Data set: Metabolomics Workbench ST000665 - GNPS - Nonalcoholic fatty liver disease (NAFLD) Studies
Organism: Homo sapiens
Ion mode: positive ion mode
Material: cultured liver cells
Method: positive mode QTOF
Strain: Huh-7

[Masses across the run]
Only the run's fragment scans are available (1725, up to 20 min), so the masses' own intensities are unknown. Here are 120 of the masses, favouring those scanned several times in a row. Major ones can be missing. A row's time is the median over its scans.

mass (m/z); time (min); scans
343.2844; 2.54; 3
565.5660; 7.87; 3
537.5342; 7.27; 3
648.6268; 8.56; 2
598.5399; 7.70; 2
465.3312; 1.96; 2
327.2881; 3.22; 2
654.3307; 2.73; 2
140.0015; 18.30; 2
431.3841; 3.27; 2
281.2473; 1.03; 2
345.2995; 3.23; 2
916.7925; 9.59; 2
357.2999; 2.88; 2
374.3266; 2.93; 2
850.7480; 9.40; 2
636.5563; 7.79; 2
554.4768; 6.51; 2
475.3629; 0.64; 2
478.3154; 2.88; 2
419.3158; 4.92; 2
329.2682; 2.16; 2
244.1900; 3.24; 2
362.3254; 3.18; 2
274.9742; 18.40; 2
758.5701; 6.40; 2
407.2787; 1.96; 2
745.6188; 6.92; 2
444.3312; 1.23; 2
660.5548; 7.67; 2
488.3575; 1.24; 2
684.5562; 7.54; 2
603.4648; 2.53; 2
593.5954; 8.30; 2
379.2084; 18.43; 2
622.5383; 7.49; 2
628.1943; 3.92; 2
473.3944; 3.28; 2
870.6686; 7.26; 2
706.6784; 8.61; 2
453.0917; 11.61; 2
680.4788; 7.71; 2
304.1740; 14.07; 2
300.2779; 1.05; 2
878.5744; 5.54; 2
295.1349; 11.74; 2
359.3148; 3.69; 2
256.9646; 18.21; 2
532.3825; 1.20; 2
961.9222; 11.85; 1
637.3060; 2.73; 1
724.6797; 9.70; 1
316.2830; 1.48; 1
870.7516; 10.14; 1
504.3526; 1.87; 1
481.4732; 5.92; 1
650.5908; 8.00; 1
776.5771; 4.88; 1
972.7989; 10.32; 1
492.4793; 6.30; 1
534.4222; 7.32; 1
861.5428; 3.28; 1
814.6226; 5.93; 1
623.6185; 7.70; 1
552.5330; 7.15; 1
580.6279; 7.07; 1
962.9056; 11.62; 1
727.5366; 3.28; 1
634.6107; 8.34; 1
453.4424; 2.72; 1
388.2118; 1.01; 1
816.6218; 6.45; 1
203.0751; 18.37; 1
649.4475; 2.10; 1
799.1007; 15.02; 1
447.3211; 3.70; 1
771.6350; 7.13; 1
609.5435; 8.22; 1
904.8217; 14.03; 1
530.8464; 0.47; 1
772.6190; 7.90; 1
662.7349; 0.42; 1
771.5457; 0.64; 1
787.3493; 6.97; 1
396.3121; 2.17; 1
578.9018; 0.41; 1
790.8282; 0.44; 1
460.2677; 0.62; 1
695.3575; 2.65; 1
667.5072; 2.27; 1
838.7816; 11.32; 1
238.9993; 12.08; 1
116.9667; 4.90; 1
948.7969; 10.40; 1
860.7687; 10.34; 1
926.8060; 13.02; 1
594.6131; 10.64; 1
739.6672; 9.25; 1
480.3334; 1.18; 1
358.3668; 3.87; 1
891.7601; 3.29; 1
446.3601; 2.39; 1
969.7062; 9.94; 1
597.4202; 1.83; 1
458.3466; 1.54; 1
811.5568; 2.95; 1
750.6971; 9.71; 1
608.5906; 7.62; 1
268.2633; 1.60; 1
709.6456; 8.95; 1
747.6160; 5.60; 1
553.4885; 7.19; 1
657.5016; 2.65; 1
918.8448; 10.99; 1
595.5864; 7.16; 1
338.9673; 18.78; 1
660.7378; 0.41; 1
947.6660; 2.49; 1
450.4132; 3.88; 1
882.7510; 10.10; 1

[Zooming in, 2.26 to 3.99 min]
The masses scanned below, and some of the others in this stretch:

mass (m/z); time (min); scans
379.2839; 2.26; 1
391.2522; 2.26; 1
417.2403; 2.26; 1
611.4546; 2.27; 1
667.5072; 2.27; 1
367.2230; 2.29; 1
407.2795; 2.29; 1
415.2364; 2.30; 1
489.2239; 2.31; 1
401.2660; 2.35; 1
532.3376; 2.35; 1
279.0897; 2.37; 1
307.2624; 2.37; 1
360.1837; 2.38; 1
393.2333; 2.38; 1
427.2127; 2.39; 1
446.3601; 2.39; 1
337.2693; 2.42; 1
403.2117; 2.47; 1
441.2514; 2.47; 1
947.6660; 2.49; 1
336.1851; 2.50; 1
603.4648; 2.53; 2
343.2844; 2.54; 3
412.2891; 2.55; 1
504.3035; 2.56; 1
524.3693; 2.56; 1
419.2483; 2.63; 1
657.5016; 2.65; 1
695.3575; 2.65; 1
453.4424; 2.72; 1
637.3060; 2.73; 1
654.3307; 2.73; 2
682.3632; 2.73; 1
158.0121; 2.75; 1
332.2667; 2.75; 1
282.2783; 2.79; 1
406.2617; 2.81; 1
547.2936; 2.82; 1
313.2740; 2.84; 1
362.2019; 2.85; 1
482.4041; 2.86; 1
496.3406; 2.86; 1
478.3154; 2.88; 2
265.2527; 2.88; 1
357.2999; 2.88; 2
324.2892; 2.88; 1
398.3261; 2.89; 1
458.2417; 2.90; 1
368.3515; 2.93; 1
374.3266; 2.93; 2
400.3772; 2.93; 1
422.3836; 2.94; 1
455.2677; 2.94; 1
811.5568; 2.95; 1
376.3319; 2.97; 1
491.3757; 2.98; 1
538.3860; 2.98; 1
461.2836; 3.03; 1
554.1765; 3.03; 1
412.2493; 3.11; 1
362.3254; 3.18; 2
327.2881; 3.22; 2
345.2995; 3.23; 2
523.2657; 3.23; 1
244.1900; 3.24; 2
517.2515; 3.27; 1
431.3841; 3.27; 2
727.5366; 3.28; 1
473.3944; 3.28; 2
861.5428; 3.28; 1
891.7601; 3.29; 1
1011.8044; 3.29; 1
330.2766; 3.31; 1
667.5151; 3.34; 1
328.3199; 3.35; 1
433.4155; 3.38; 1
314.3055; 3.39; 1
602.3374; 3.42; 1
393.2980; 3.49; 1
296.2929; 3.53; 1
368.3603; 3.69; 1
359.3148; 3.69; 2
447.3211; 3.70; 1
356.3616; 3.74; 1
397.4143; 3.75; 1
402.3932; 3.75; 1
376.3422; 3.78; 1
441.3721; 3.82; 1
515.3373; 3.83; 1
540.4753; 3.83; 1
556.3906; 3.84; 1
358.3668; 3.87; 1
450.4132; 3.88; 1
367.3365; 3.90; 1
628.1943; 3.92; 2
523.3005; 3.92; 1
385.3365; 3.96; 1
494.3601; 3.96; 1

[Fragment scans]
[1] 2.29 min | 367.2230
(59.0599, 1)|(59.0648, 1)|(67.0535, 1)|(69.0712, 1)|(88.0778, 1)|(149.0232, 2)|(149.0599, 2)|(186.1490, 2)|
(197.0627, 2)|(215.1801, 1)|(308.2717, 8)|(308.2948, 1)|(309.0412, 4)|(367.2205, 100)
Fragments with one fitting formula: 69.0712 C5H9+, 59.0599 C2H7N2+.

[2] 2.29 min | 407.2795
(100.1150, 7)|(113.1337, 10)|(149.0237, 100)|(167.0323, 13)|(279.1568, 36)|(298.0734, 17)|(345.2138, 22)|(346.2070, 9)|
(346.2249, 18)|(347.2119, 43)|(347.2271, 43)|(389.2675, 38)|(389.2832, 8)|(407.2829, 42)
C24H39O5+; most likely C24H38O5 as [M+H]+. No structure assigned.

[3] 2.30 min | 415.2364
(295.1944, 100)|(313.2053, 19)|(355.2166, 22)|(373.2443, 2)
Mass differences fit C2H4O2 to 355.2166. Tentative formulas, best first: C27H31N2O2+, score 0.49.

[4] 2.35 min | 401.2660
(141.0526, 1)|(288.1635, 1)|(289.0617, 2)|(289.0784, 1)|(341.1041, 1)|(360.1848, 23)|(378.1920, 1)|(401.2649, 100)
Tentative composition C23H38NaO4+. Another ion of the same compound would help confirm this.

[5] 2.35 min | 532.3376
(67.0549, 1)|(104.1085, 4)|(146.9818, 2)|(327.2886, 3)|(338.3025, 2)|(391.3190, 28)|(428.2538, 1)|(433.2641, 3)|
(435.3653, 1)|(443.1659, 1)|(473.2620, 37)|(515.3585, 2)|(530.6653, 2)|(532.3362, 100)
Mass differences fit C2H8NO4P to 391.3190. Fragments with one fitting formula: 104.1085 C5H14NO+. Tentative formulas, best first: C25H52NNaO7P+, score 0.30.

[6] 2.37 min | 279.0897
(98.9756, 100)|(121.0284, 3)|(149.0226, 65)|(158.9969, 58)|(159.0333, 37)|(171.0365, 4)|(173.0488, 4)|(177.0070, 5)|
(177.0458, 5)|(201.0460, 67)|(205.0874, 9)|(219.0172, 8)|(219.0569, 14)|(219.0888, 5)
Reads as metal adduct ion.

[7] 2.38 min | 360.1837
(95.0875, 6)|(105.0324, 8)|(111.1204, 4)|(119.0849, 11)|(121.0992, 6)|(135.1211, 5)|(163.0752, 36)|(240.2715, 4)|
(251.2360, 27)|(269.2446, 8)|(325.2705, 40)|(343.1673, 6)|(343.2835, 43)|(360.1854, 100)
Unknown.

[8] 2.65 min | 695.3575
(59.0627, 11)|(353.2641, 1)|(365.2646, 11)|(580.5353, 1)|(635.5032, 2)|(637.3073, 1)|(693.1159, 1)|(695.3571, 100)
Tentative composition C35H57N2O8P2+. Another ion of the same compound would help confirm this.

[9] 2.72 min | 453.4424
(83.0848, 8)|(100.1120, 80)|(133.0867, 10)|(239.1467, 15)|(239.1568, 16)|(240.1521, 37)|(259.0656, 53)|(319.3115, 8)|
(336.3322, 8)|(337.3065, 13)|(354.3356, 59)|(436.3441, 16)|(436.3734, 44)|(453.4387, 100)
Fragments with one fitting formula: 100.1120 C6H14N+, 83.0848 C6H11+.

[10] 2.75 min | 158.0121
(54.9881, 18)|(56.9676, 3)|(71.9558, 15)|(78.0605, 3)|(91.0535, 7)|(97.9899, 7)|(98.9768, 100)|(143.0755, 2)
Reads as inorganic or metal-containing ion.

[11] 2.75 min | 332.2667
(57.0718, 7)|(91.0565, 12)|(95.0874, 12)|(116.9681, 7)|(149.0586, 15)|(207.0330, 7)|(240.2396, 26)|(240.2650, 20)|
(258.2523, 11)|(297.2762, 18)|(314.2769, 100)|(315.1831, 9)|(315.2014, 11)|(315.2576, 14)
No annotation.

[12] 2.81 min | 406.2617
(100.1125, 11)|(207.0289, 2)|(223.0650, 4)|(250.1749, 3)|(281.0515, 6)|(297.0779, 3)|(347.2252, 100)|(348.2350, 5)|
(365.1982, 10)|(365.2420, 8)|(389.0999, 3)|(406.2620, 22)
Fragments with one fitting formula: 100.1125 C6H14N+. Tentative formulas, best first: C20H40NO5S+, score 0.22.

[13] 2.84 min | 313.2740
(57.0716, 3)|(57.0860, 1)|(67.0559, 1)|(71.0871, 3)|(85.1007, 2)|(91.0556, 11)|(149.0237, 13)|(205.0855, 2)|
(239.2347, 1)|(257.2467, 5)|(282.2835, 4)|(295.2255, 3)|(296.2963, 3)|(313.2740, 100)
Fragments with one fitting formula: 91.0556 C7H7+, 85.1007 C6H13+.

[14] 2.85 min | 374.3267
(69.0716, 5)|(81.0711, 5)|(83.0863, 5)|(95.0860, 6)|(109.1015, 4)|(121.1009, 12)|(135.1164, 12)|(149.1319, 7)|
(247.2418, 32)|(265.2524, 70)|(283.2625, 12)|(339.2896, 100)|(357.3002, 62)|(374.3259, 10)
[M+NH4]+ of MG 18:1, C21H40O4.
Peak formulas, by exact mass: 374.3259 C21H44NO4+ precursor; 357.3002 C21H41O4+; 339.2896 C21H39O3+; 283.2625 C18H35O2+; 265.2524 C18H33O+; 247.2418 C18H31+; 149.1319 C11H17+; 135.1164 C10H15+; 121.1009 C9H13+; 109.1015 C8H13+; 95.0860 C7H11+; 83.0863 C6H11+; 81.0711 C6H9+

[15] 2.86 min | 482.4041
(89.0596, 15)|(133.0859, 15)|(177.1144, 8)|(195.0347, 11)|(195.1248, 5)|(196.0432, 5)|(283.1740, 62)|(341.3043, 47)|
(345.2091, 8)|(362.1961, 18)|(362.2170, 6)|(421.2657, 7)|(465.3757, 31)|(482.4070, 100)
C25H56NO7+; most likely C25H52O7 as [M+NH4]+. No structure assigned.

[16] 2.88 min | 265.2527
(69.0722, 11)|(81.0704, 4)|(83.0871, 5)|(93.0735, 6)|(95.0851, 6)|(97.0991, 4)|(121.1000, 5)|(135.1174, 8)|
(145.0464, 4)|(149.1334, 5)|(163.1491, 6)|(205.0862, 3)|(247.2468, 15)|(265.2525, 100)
Ion formula C18H33O+; adduct and structure open. Possibly formed in the source.

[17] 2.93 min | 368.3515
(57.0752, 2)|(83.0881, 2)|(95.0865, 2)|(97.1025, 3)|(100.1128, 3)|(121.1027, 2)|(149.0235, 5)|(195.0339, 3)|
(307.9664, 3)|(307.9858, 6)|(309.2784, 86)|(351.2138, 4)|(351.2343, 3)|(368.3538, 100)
Mass differences fit C3H9N to 309.2784. Tentative formulas, best first: C23H46NO2+, score 0.63. If right, neutral C23H45NO2, [M+H]+.

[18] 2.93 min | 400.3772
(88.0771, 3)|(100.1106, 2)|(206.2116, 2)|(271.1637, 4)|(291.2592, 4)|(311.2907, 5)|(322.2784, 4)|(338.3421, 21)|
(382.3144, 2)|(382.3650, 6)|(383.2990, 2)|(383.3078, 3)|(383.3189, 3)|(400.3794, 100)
Ion formula C24H50NO3+; adduct and structure open.

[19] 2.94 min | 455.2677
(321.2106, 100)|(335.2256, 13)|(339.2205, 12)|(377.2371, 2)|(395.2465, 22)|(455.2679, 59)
Tentative formulas, best first: C22H39N4O4S+, score 0.12.

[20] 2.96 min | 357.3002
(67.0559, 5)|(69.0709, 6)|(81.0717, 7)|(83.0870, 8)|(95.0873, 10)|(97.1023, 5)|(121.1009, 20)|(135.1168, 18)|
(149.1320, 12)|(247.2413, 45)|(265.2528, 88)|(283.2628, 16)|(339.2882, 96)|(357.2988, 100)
Appears at about the same time as scan 14, and together they fit one molecule, C21H40O4, as [M+NH4]+ there and [M+H]+ here. Lipid MG 18:1 (C21H40O4, [M+H]+), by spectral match. The chain is known only by its carbons and double bonds.
Peak formulas, by exact mass: 357.2988 C21H41O4+ precursor; 339.2882 C21H39O3+; 283.2628 C18H35O2+; 265.2528 C18H33O+; 247.2413 C18H31+; 149.1320 C11H17+; 135.1168 C10H15+; 121.1009 C9H13+; 97.1023 C7H13+

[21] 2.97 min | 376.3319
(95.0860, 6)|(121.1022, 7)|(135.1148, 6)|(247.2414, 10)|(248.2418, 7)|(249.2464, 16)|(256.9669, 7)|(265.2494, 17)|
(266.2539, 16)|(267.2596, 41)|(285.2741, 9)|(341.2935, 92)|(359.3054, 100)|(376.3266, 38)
Tentative composition C21H44NO4+. The selected precursor is its M+2 isotope peak.

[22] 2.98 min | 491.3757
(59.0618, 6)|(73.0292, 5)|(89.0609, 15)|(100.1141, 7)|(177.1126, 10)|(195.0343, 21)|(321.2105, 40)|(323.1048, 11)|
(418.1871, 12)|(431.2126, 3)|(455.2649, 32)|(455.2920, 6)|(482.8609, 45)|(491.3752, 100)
Fragments with one fitting formula: 89.0609 C4H9O2+, 73.0292 C3H5O2+.

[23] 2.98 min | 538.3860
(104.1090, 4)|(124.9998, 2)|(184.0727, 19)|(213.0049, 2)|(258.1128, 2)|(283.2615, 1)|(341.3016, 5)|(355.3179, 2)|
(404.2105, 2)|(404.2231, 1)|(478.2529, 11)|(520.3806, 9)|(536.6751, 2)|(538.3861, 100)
Likely the lipid LPC 19:0 (C27H56NO7P, [M+H]+).
Peak formulas, by exact mass: 538.3861 C27H57NO7P+ precursor; 520.3806 C27H55NO6P+; 184.0727 C5H15NO4P+; 124.9998 C2H6O4P+

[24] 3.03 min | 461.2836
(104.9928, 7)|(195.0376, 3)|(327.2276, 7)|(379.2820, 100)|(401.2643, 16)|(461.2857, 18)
Mass differences fit C2H4O2 to 401.2643. Tentative formulas, best first: C22H41N2O8+, score 0.17.

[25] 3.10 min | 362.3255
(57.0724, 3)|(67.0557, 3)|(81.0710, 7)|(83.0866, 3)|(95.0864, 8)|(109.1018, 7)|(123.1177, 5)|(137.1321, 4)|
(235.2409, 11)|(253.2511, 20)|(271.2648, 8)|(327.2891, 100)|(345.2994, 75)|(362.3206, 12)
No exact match. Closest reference: MG 16:0 ([M+NH4]+ 348.3108), shifted by +14.0157 (+CH2). 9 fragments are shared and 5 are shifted. So [M+NH4]+ of C20H40O4. Treat the relationship as a lead only.
Peak formulas, by exact mass: 345.2994 C20H41O4+; 327.2891 C20H39O3+; 271.2648 C17H35O2+; 137.1321 C10H17+; 123.1177 C9H15+; 109.1018 C8H13+; 95.0864 C7H11+; 83.0866 C6H11+; 81.0710 C6H9+

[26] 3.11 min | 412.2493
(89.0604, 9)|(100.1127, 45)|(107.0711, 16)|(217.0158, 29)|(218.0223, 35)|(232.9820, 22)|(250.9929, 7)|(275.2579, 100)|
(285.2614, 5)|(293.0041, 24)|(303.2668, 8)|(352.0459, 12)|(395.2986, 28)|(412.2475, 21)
Fragments with one fitting formula: 107.0711 C4H11O3+, 100.1127 C6H14N+, 89.0604 C4H9O2+.

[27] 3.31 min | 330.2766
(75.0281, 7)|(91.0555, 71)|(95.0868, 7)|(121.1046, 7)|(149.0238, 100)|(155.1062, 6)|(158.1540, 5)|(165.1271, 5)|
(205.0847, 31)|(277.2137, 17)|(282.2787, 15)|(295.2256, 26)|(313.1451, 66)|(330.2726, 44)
Fragments with one fitting formula: 95.0868 C7H11+, 91.0555 C7H7+.

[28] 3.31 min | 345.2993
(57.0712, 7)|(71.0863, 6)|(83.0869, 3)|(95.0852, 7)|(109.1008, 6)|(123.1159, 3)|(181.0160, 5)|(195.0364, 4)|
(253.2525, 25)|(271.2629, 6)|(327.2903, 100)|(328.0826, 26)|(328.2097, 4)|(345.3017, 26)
This mass peaks at the same time as that of scan 25, and the two masses fit one molecule, C20H40O4, as [M+NH4]+ there and [M+H]+ here. Tentatively the lipid MG 17:0 (C20H40O4, [M+H]+).
Peak formulas, by exact mass: 345.3017 C20H41O4+ precursor; 327.2903 C20H39O3+; 271.2629 C17H35O2+; 253.2525 C17H33O+; 109.1008 C8H13+; 95.0852 C7H11+; 71.0863 C5H11+; 57.0712 C4H9+

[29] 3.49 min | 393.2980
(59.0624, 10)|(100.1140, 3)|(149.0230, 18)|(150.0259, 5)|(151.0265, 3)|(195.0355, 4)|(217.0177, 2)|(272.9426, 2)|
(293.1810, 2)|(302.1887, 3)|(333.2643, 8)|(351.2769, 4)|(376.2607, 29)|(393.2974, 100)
Tentative composition C22H42NaO4+. This spectrum alone may not be enough to confirm it.

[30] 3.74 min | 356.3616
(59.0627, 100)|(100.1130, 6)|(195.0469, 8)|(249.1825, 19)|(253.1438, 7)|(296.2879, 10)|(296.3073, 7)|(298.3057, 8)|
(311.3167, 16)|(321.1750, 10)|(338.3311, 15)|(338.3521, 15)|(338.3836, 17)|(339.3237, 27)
Mass differences fit H2O to 338.3521. Fragments with one fitting formula: 100.1130 C6H14N+.

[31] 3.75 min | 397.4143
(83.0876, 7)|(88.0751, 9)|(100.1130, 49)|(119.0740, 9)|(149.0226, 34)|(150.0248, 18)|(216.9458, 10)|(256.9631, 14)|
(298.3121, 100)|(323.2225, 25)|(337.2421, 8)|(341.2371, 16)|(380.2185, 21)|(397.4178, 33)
Tentative composition C25H53N2O+.
Peak formulas, by exact mass: 397.4178 C25H53N2O+ precursor; 298.3121 C19H40NO+; 100.1130 C6H14N+; 88.0751 C4H10NO+

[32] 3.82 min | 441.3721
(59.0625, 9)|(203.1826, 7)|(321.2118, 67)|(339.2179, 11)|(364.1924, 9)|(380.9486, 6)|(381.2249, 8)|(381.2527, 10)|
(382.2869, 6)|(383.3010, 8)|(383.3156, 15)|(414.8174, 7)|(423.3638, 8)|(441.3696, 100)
Mass differences fit H2O to 423.3638.

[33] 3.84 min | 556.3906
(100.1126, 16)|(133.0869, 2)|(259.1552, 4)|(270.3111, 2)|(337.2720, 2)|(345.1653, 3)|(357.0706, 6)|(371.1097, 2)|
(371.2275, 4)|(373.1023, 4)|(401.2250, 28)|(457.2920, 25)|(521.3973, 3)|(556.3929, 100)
Fragments with one fitting formula: 133.0869 C6H13O3+, 100.1126 C6H14N+.

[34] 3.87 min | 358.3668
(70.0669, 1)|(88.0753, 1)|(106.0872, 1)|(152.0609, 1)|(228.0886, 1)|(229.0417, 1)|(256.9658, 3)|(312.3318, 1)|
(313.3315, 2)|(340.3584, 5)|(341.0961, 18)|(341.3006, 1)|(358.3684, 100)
Tentative composition C22H48NO2+. This spectrum alone may not be enough to confirm it.

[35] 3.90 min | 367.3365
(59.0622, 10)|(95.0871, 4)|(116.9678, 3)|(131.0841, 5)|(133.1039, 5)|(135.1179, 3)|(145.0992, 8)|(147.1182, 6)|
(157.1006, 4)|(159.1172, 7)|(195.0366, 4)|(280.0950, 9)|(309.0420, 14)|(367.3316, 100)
Fragments with one fitting formula: 159.1172 C12H15+, 147.1182 C11H15+, 135.1179 C10H15+.

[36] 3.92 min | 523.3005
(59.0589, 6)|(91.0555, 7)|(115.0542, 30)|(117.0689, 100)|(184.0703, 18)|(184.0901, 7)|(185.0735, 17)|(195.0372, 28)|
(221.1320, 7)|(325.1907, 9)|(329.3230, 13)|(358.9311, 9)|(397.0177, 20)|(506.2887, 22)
Fragments with one fitting formula: 115.0542 C9H7+, 91.0555 C7H7+.

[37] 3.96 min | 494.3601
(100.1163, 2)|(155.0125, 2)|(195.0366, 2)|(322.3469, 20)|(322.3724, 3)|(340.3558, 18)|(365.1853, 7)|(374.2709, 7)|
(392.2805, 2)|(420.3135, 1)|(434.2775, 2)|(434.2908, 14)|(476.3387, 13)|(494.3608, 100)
Tentative composition C25H53NO6P+.

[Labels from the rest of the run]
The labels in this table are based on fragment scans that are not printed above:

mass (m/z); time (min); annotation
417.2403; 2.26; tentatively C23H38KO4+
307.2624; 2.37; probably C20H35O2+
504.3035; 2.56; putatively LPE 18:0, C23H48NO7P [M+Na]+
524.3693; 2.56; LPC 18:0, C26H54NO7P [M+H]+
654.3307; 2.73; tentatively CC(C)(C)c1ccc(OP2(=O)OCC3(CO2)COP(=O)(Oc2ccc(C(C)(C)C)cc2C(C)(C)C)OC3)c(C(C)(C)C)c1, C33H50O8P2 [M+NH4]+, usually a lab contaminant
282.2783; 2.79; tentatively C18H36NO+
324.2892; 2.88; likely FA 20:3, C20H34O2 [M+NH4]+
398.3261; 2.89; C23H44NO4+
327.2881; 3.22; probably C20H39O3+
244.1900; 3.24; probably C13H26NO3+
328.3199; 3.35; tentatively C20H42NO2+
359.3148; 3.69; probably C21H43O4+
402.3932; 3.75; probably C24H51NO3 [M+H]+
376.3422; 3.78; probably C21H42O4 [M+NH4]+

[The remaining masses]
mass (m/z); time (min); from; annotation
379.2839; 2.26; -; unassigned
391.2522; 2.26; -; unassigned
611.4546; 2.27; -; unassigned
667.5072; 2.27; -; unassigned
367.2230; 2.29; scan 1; unassigned
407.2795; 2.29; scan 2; probably C24H38O5 [M+H]+
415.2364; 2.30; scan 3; unassigned
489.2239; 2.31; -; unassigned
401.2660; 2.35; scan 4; tentatively C23H38NaO4+
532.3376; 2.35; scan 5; unassigned
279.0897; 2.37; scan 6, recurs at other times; probably a metal adduct ion (perhaps background, or a peak's tail)
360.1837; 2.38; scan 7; unassigned
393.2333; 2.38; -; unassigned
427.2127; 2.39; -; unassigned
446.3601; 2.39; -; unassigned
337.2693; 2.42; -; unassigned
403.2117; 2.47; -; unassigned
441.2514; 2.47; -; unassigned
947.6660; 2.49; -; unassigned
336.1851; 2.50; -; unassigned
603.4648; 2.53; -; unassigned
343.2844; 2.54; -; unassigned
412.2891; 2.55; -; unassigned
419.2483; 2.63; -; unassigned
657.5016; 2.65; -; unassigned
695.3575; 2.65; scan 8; tentatively C35H57N2O8P2+
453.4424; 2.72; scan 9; unassigned
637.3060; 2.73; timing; probably [M+H]+ of the molecule that gives 654.3307 (C33H50O8P2), usually a lab contaminant
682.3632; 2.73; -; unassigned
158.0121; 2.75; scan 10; probably an inorganic or metal-containing ion
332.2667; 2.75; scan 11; unassigned
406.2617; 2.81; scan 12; unassigned
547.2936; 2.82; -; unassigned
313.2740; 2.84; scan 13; unassigned
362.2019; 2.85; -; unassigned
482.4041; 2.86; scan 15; probably C25H52O7 [M+NH4]+
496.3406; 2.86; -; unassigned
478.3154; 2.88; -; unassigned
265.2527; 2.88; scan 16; probably C18H33O+
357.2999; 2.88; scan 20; putatively MG 18:1, C21H40O4 [M+H]+
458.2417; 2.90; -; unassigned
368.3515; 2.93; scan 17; unassigned
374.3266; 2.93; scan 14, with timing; probably [M+NH4]+ of the molecule that gives 357.2999 (putatively MG 18:1)
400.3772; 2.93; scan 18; probably C24H50NO3+
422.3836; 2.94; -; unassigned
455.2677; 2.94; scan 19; unassigned
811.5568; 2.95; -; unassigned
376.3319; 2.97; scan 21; perhaps an isotope peak of C21H44NO4+
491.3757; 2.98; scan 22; unassigned
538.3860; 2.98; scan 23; likely LPC 19:0, C27H56NO7P [M+H]+
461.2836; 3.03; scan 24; unassigned
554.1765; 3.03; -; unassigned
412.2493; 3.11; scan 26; unassigned
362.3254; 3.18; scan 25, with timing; probably [M+NH4]+ of the molecule that gives 345.2995 (tentatively MG 17:0)
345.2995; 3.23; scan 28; tentatively MG 17:0, C20H40O4 [M+H]+
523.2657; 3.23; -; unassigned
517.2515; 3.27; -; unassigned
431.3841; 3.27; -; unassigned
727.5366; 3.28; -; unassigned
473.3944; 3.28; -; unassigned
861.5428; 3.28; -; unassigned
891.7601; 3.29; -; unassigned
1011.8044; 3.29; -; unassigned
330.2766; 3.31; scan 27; unassigned
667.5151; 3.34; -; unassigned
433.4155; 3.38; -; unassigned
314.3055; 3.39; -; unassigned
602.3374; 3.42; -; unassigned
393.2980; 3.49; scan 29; tentatively C22H42NaO4+
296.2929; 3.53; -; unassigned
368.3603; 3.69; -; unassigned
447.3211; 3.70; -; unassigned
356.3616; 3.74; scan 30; unassigned
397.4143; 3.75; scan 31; tentatively C25H53N2O+
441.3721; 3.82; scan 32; unassigned
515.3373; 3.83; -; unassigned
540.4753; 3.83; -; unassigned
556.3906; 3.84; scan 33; unassigned
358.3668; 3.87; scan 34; tentatively C22H48NO2+
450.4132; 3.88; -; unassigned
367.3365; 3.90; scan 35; unassigned
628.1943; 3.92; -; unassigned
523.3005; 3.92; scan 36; unassigned
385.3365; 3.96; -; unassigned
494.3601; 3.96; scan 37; tentatively C25H53NO6P+

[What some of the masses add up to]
- At 2.73 min, 2 masses probably come from one molecule, tentatively CC(C)(C)c1ccc(OP2(=O)OCC3(CO2)COP(=O)(Oc2ccc(C(C)(C)C)cc2C(C)(C)C)OC3)c(C(C)(C)C)c1 (C33H50O8P2), usually a lab contaminant: 654.3307 [M+NH4]+ and 637.3060 [M+H]+.
- At 2.88 min, 2 masses probably come from one molecule, putatively MG 18:1 (C21H40O4): 357.2999 [M+H]+ and 374.3266 [M+NH4]+.
- At 3.23 min, 2 masses probably come from one molecule, tentatively MG 17:0 (C20H40O4): 345.2995 [M+H]+ and 362.3254 [M+NH4]+.